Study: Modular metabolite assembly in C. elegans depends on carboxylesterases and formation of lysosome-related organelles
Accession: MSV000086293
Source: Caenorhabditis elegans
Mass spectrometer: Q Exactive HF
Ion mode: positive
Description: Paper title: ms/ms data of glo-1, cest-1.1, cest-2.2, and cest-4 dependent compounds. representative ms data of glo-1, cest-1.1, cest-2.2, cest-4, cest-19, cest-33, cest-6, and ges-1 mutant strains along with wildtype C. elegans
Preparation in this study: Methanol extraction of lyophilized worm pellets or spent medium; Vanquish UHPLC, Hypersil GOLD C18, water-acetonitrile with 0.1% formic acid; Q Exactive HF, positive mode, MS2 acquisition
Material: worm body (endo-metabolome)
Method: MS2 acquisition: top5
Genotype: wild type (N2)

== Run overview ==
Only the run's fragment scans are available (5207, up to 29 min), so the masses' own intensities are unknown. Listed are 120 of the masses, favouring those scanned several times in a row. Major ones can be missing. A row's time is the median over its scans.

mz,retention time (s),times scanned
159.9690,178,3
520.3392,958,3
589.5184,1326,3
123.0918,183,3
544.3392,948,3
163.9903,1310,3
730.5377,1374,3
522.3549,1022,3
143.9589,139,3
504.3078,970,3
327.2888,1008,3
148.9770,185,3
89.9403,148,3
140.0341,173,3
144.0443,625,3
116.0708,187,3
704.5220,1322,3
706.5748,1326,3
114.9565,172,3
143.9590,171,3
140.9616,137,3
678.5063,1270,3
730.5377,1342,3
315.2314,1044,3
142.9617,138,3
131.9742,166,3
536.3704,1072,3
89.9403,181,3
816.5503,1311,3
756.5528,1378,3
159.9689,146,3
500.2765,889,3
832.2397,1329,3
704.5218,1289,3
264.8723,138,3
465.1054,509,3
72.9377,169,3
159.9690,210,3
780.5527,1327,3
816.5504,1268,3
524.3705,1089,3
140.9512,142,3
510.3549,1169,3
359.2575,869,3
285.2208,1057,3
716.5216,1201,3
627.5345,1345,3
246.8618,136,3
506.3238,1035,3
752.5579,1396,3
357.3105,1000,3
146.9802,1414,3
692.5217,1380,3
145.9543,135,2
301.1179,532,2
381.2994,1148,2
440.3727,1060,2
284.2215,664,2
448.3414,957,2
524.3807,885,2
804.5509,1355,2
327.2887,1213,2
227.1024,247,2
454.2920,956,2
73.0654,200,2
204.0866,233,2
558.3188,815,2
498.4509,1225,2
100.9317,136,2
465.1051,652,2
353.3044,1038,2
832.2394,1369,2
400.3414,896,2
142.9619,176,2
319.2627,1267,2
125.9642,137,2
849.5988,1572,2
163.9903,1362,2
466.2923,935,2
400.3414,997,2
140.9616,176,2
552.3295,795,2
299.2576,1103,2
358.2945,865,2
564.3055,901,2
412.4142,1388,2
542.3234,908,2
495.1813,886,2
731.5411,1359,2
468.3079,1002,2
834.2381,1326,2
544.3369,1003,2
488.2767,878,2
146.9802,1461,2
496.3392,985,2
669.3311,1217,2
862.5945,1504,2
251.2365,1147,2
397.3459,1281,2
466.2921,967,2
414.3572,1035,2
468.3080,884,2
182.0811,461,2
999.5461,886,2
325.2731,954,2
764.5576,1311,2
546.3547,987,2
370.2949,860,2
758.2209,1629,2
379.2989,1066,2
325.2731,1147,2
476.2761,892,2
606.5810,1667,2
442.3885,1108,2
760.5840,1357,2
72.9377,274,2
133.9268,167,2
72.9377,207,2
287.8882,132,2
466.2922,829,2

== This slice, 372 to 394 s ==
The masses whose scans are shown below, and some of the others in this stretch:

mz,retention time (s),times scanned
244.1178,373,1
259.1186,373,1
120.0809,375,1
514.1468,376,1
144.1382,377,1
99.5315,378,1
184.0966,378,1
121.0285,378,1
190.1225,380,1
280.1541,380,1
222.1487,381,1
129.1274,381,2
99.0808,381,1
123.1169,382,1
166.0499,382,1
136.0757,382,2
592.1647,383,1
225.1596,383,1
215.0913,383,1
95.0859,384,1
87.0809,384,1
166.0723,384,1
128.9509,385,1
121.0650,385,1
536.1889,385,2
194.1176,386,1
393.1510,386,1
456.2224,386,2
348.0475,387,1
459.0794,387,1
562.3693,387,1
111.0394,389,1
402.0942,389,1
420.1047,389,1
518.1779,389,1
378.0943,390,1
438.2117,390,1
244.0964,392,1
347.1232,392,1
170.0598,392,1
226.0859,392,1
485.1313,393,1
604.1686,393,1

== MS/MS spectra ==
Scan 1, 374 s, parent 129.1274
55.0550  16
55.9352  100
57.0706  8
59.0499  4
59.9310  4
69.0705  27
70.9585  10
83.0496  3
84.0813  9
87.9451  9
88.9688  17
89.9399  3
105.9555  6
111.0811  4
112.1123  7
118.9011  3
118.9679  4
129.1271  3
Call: Likely formula C8H16O ([M+H]+, ion C8H17O+).

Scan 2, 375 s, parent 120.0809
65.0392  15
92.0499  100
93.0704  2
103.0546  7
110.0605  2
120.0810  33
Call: The ion is C8H10N+.
Peak assignments: 65.0392: C5H5+ (loss of C3H5N) | 92.0499: C6H6N+ (loss of C2H4) | 103.0546: C8H7+ (loss of NH3) | 120.0810: C8H10N+ precursor

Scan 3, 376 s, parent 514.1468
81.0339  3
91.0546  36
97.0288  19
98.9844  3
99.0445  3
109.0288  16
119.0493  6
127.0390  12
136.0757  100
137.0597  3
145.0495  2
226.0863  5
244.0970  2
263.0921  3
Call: Formula candidates: C27H25NNaO8+, score 0.22. By mass alone: 136.0757 C8H10NO+, 127.0390 C6H7O3+, 109.0288 C6H5O2+, 97.0288 C5H5O2+, 91.0546 C7H7+. Commonly read as 136.0757 (tyrosine immonium), 91.0546 (benzyl or tropylium), though other structures fit.

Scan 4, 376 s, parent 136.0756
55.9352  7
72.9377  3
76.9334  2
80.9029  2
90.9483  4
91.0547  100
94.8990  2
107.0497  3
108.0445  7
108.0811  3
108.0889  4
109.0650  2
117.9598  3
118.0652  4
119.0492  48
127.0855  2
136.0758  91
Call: The ion is C8H10NO+.
Peak assignments: 91.0547: C7H7+ (loss of CH3NO) | 108.0445: C6H6NO+ (loss of C2H4) | 119.0492: C8H7O+ (loss of NH3) | 136.0758: C8H10NO+ precursor

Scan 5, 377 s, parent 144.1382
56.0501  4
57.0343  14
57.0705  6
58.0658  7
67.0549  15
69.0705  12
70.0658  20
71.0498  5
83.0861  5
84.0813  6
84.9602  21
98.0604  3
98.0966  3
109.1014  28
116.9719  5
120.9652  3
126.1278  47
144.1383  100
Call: Likely formula C8H17NO ([M+H]+, ion C8H18NO+).
Peak assignments: 56.0501: C3H6N+ (loss of C5H12O) | 57.0343: C3H5O+ (loss of C5H13N) | 57.0705: C4H9+ (loss of C4H9NO) | 58.0658: C3H8N+ (loss of C5H10O) | 67.0549: C5H7+ | 69.0705: C5H9+ (loss of C3H9NO) | 70.0658: C4H8N+ (loss of C4H10O) | 71.0498: C4H7O+ (loss of C4H11N) | 83.0861: C6H11+ (loss of C2H7NO) | 84.0813: C5H10N+ (loss of C3H8O) | 98.0966: C6H12N+ (loss of C2H6O) | 109.1014: C8H13+ (loss of H2O + NH3) | 126.1278: C8H16N+ (loss of H2O) | 144.1383: C8H18NO+ precursor

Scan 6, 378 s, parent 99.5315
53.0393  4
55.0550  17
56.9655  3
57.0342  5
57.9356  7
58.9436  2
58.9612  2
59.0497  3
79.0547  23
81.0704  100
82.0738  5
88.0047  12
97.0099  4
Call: Unassigned.

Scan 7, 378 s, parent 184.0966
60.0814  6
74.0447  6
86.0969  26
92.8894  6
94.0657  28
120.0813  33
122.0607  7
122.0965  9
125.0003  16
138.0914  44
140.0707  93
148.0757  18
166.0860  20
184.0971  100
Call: Likely formula C9H13NO3 ([M+H]+, ion C9H14NO3+).
Structure candidates for C9H13NO3 [M+H]+, most likely first: CC(O)C(NC1=CC=CC1)C(=O)O (in silico) 11% | not listed 89%
Peak assignments: 60.0814: C3H10N+ | 86.0969: C5H12N+ (loss of C4H2O3) | 94.0657: C6H8N+ (loss of C3H6O3) | 120.0813: C8H10N+ (loss of CH2O2 + H2O) | 122.0607: C7H8NO+ (loss of C2H6O2) | 122.0965: C8H12N+ (loss of CH2O3) | 138.0914: C8H12NO+ (loss of CH2O2) | 140.0707: C7H10NO2+ (loss of C2H4O) | 148.0757: C9H10NO+ (loss of 2 H2O) | 166.0860: C9H12NO2+ (loss of H2O) | 184.0971: C9H14NO3+ precursor

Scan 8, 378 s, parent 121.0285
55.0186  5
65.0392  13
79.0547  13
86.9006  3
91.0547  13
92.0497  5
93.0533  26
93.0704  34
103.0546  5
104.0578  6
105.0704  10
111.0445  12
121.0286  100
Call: The ion is C7H5O2+.

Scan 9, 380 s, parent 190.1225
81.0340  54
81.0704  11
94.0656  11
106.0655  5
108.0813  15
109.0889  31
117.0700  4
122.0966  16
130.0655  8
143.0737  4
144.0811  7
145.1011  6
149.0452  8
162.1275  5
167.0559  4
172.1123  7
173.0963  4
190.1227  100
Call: The ion is C12H16NO+.
Peak assignments: 81.0340: C5H5O+ | 81.0704: C6H9+ | 94.0656: C6H8N+ (loss of C6H8O) | 106.0655: C7H8N+ (loss of C5H8O) | 108.0813: C7H10N+ (loss of C5H6O) | 117.0700: C9H9+ (loss of C3H7NO) | 122.0966: C8H12N+ (loss of C4H4O) | 130.0655: C9H8N+ (loss of C3H8O) | 144.0811: C10H10N+ (loss of C2H6O) | 145.1011: C11H13+ (loss of CH3NO) | 162.1275: C11H16N+ (loss of CO) | 172.1123: C12H14N+ (loss of H2O) | 173.0963: C12H13O+ (loss of NH3) | 190.1227: C12H16NO+ precursor

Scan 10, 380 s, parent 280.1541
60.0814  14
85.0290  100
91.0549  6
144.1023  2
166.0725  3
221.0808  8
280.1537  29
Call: [M]+, C15H22NO4, C[N+](C)(C)CC(CC(=O)O)OC(=O)Cc1ccccc1, Phenylacetyl-carnitine [level 2].
Peak assignments: 60.0814: C3H10N+ protonated trimethylamine | 85.0290: C4H5O2+ acylcarnitine marker | 91.0549: C7H7+ benzyl/tropylium | 144.1023: C7H14NO2+ | 221.0808: C12H13O4+ (*CC(CC(=O)O)OC(=O)Cc1ccccc1) | 280.1537: C15H22NO4+ precursor

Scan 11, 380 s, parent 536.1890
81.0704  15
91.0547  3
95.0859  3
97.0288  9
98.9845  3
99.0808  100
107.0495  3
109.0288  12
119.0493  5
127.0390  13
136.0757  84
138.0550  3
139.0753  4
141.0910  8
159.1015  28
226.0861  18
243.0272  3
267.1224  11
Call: By mass alone: 141.0910 C8H13O2+, 136.0757 C8H10NO+, 127.0390 C6H7O3+, 109.0288 C6H5O2+, 99.0808 C6H11O+, 97.0288 C5H5O2+, 81.0704 C6H9+. Commonly read as 136.0757 (tyrosine immonium), though other structures fit.

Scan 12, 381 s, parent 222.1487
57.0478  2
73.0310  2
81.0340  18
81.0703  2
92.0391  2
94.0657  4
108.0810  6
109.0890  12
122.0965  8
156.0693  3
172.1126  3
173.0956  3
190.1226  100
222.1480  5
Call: The ion is C13H20NO2+.
Peak assignments: 81.0340: C5H5O+ | 108.0810: C7H10N+ | 122.0965: C8H12N+ | 190.1226: C12H16NO+ (loss of CH4O) | 222.1480: C13H20NO2+ precursor

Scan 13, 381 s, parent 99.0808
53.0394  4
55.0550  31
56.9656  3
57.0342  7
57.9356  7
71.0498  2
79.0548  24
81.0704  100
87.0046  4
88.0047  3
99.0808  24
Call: Likely formula C6H10O ([M+H]+, ion C6H11O+).
Structure candidates for C6H10O [M+H]+, most likely first: Cyclohexanone, O=C1CCCCC1 10% | not listed 90%
Peak assignments: 53.0394: C4H5+ (loss of C2H6O) | 55.0550: C4H7+ (loss of C2H4O) | 57.0342: C3H5O+ (loss of C3H6) | 81.0704: C6H9+ (loss of H2O) | 99.0808: C6H11O+ precursor

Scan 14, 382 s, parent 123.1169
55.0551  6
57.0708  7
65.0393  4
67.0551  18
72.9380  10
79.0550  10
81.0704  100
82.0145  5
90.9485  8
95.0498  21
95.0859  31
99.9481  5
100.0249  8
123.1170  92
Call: The ion is C9H15+.
Peak assignments: 55.0551: C4H7+ (loss of C5H8) | 57.0708: C4H9+ (loss of C5H6) | 67.0551: C5H7+ (loss of C4H8) | 79.0550: C6H7+ (loss of C3H8) | 81.0704: C6H9+ (loss of C3H6) | 95.0859: C7H11+ (loss of C2H4) | 123.1170: C9H15+ precursor

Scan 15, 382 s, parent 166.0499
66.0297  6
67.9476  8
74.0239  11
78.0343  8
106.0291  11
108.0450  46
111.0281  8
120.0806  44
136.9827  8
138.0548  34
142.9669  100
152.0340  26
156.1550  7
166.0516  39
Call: Best ion formula, uncertain: C8H8NO3+. The call may need more than this one scan.

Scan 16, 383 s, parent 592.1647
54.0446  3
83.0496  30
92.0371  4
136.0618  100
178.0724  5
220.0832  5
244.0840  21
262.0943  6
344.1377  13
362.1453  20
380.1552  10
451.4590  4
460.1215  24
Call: Formula candidates: C21H31N5O13P+, score 0.28. By mass alone: 136.0618 C5H6N5+, 83.0496 C5H7O+. Commonly read as 136.0618 (protonated adenine), though other structures fit.

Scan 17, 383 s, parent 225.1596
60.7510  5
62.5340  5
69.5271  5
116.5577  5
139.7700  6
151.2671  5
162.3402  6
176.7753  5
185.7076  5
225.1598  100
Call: Best ion formula, uncertain: C12H21N2O2+. Another ion of the same compound would help confirm this.

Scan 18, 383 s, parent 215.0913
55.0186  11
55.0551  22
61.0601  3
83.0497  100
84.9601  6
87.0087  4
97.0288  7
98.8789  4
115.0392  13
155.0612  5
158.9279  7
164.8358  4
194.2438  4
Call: Best ion formula, uncertain: C10H15O5+.
Peak assignments: 55.0186: C3H3O+ | 55.0551: C4H7+ | 83.0497: C5H7O+ | 97.0288: C5H5O2+ | 115.0392: C5H7O3+

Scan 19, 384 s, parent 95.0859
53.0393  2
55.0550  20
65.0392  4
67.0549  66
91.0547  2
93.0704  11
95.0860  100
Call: The ion is C7H11+.
Structure candidates for C7H12O [M+H-H2O]+, most likely first: 2E,4Z-Heptadien-1-ol, CCC=CC=CCO 13% | not listed 87%
Peak assignments: 55.0550: C4H7+ (loss of C3H4) | 65.0392: C5H5+ (loss of C2H6) | 67.0549: C5H7+ (loss of C2H4) | 95.0860: C7H11+ precursor

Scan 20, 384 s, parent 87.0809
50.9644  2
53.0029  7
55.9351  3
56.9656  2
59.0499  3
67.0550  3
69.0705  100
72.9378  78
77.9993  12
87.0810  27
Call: The ion is C5H11O+.
Structure candidates for C5H10O [M+H]+, most likely first: Cyclopentanol, OC1CCCC1 18% | 2-methyl-3-buten-2-ol, C=CC(C)(C)O 5% | 2-Methyltetrahydrofuran, CC1CCCO1 5% | 3-Methyl-3-buten-2-ol, (R)-, C=C(C)C(C)O 3% | not listed 69%
Peak assignments: 69.0705: C5H9+ (loss of H2O) | 87.0810: C5H11O+ precursor

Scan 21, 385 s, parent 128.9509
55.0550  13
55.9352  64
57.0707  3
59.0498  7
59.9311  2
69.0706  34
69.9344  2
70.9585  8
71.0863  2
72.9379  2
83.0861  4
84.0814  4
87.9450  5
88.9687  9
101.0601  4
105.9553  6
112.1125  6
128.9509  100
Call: Unknown.

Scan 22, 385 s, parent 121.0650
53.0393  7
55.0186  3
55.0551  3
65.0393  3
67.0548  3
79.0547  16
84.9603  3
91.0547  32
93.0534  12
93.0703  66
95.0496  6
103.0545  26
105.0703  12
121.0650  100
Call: The ion is C8H9O+. May be an in-source fragment.
Peak assignments: 53.0393: C4H5+ (loss of C4H4O) | 55.0186: C3H3O+ (loss of C5H6) | 55.0551: C4H7+ (loss of C4H2O) | 65.0393: C5H5+ (loss of C3H4O) | 67.0548: C5H7+ (loss of C3H2O) | 79.0547: C6H7+ (loss of C2H2O) | 91.0547: C7H7+ (loss of CH2O) | 93.0703: C7H9+ (loss of CO) | 95.0496: C6H7O+ (loss of C2H2) | 103.0545: C8H7+ (loss of H2O) | 121.0650: C8H9O+ precursor

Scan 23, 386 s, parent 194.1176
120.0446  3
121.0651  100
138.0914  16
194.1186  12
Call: Likely N-[2-(4-hydroxyphenyl)ethyl]propanamide, CCC(=O)NCCc1ccc(O)cc1 (C11H15NO2, [M+H]+). Class: Phenols.
Structure candidates for C11H15NO2 [M+H]+, most likely first: N-[2-(4-hydroxyphenyl)ethyl]propanamide, CCC(=O)NCCc1ccc(O)cc1 70% | not listed 30%
Peak assignments: 121.0651: C8H9O+ (*CCc1ccc(O)cc1) | 138.0914: C8H12NO+ (*NCCc1ccc(O)cc1) | 194.1186: C11H16NO2+ precursor

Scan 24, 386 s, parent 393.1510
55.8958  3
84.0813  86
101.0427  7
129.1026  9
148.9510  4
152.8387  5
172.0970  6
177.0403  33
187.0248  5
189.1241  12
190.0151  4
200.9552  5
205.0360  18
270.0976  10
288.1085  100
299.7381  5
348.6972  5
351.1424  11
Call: Likely formula C16H28N2O5S2 ([M+H]+, ion C16H29N2O5S2+).
Peak assignments: 84.0813: C5H10N+ | 101.0427: C5H9S+ | 129.1026: C6H13N2O+ | 172.0970: C8H14NO3+ | 177.0403: C7H13OS2+ | 187.0248: C8H11OS2+ | 189.1241: C8H17N2O3+ | 205.0360: C8H13O2S2+ | 351.1424: C14H27N2O4S2+ (loss of C2H2O)

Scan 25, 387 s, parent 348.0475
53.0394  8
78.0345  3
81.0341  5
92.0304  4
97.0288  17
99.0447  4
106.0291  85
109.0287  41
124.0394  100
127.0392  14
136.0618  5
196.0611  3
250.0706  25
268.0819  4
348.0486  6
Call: The ion is C12H15NO9P+.
Peak assignments: 53.0394: C4H5+ | 81.0341: C5H5O+ | 97.0288: C5H5O2+ | 106.0291: C6H4NO+ | 109.0287: C6H5O2+ | 124.0394: C6H6NO2+ | 127.0392: C6H7O3+ | 136.0618: C4H10NO4+ | 348.0486: C12H15NO9P+ precursor

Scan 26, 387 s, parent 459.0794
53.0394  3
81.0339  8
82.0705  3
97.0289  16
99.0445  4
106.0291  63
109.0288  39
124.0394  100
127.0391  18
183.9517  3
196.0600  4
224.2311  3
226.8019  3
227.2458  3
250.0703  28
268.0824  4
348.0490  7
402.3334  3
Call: Formula candidates: C22H16N2NaO8+, score 0.29. By mass alone: 127.0391 C6H7O3+, 124.0394 C6H6NO2+, 109.0288 C6H5O2+, 97.0289 C5H5O2+, 81.0339 C5H5O+.

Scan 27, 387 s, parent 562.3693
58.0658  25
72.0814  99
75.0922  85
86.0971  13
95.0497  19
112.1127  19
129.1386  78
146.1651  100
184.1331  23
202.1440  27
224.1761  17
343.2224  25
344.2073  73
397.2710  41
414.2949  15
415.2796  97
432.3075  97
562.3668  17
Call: By mass alone: 146.1651 C7H20N3+, 129.1386 C7H17N2+, 112.1127 C7H14N+, 95.0497 C6H7O+, 86.0971 C5H12N+, 75.0922 C3H11N2+, 72.0814 C4H10N+, 58.0658 C3H8N+.

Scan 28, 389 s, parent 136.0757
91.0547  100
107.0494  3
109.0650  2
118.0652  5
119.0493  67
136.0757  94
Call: The ion is C8H10NO+.
Peak assignments: 91.0547: C7H7+ (loss of CH3NO) | 118.0652: C8H8N+ (loss of H2O) | 119.0493: C8H7O+ (loss of NH3) | 136.0757: C8H10NO+ precursor

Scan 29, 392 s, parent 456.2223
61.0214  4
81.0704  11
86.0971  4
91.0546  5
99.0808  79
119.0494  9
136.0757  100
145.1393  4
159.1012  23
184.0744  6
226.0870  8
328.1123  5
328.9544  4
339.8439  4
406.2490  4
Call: Best ion formula, uncertain: C22H34NO9+. Another ion of the same compound would help confirm this.
Peak assignments: 81.0704: C6H9+ | 86.0971: C5H12N+ | 91.0546: C7H7+ | 99.0808: C6H11O+ | 119.0494: C8H7O+ | 136.0757: C8H10NO+ | 159.1012: C8H15O3+ | 226.0870: C14H12NO2+

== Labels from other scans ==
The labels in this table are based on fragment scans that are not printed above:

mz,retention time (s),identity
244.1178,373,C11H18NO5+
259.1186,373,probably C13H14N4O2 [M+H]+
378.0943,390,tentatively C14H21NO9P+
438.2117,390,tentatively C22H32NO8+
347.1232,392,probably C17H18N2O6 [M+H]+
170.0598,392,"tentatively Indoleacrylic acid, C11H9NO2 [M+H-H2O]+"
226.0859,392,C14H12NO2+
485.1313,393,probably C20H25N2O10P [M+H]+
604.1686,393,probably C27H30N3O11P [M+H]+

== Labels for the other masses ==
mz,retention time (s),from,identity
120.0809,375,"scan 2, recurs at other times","C8H10N+ (perhaps background, or a peak's tail)"
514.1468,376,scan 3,no label
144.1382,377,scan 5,probably C8H17NO [M+H]+
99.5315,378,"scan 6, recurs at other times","no label (perhaps background, or a peak's tail)"
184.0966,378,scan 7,probably C9H13NO3 [M+H]+
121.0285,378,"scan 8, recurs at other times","probably C7H5O2+ (perhaps background, or a peak's tail)"
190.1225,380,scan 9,C12H16NO+
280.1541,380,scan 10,"putatively Phenylacetyl-carnitine, C15H22NO4 [M]+"
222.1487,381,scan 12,C13H20NO2+
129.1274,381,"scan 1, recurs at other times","probably C8H16O [M+H]+ (perhaps background, or a peak's tail)"
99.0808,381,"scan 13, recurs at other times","probably C6H10O [M+H]+ (perhaps background, or a peak's tail)"
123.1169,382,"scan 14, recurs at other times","C9H15+ (perhaps background, or a peak's tail)"
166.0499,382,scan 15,tentatively C8H8NO3+
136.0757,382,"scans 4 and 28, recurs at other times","C8H10NO+ (perhaps background, or a peak's tail)"
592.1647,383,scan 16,no label
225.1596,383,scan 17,tentatively C12H21N2O2+
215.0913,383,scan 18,tentatively C10H15O5+
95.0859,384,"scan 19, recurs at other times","C7H11+ (perhaps background, or a peak's tail)"
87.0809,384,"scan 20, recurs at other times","C5H11O+ (perhaps background, or a peak's tail)"
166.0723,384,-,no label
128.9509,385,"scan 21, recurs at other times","no label (perhaps background, or a peak's tail)"
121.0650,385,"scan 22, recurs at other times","C8H9O+ (perhaps background, or a peak's tail)"
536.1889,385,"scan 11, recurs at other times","no label (perhaps background, or a peak's tail)"
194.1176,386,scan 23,"likely N-[2-(4-hydroxyphenyl)ethyl]propanamide, C11H15NO2 [M+H]+"
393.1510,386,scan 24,probably C16H28N2O5S2 [M+H]+
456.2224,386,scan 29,tentatively C22H34NO9+
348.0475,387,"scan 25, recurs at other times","C12H15NO9P+ (perhaps background, or a peak's tail)"
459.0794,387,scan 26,no label
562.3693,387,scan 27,no label
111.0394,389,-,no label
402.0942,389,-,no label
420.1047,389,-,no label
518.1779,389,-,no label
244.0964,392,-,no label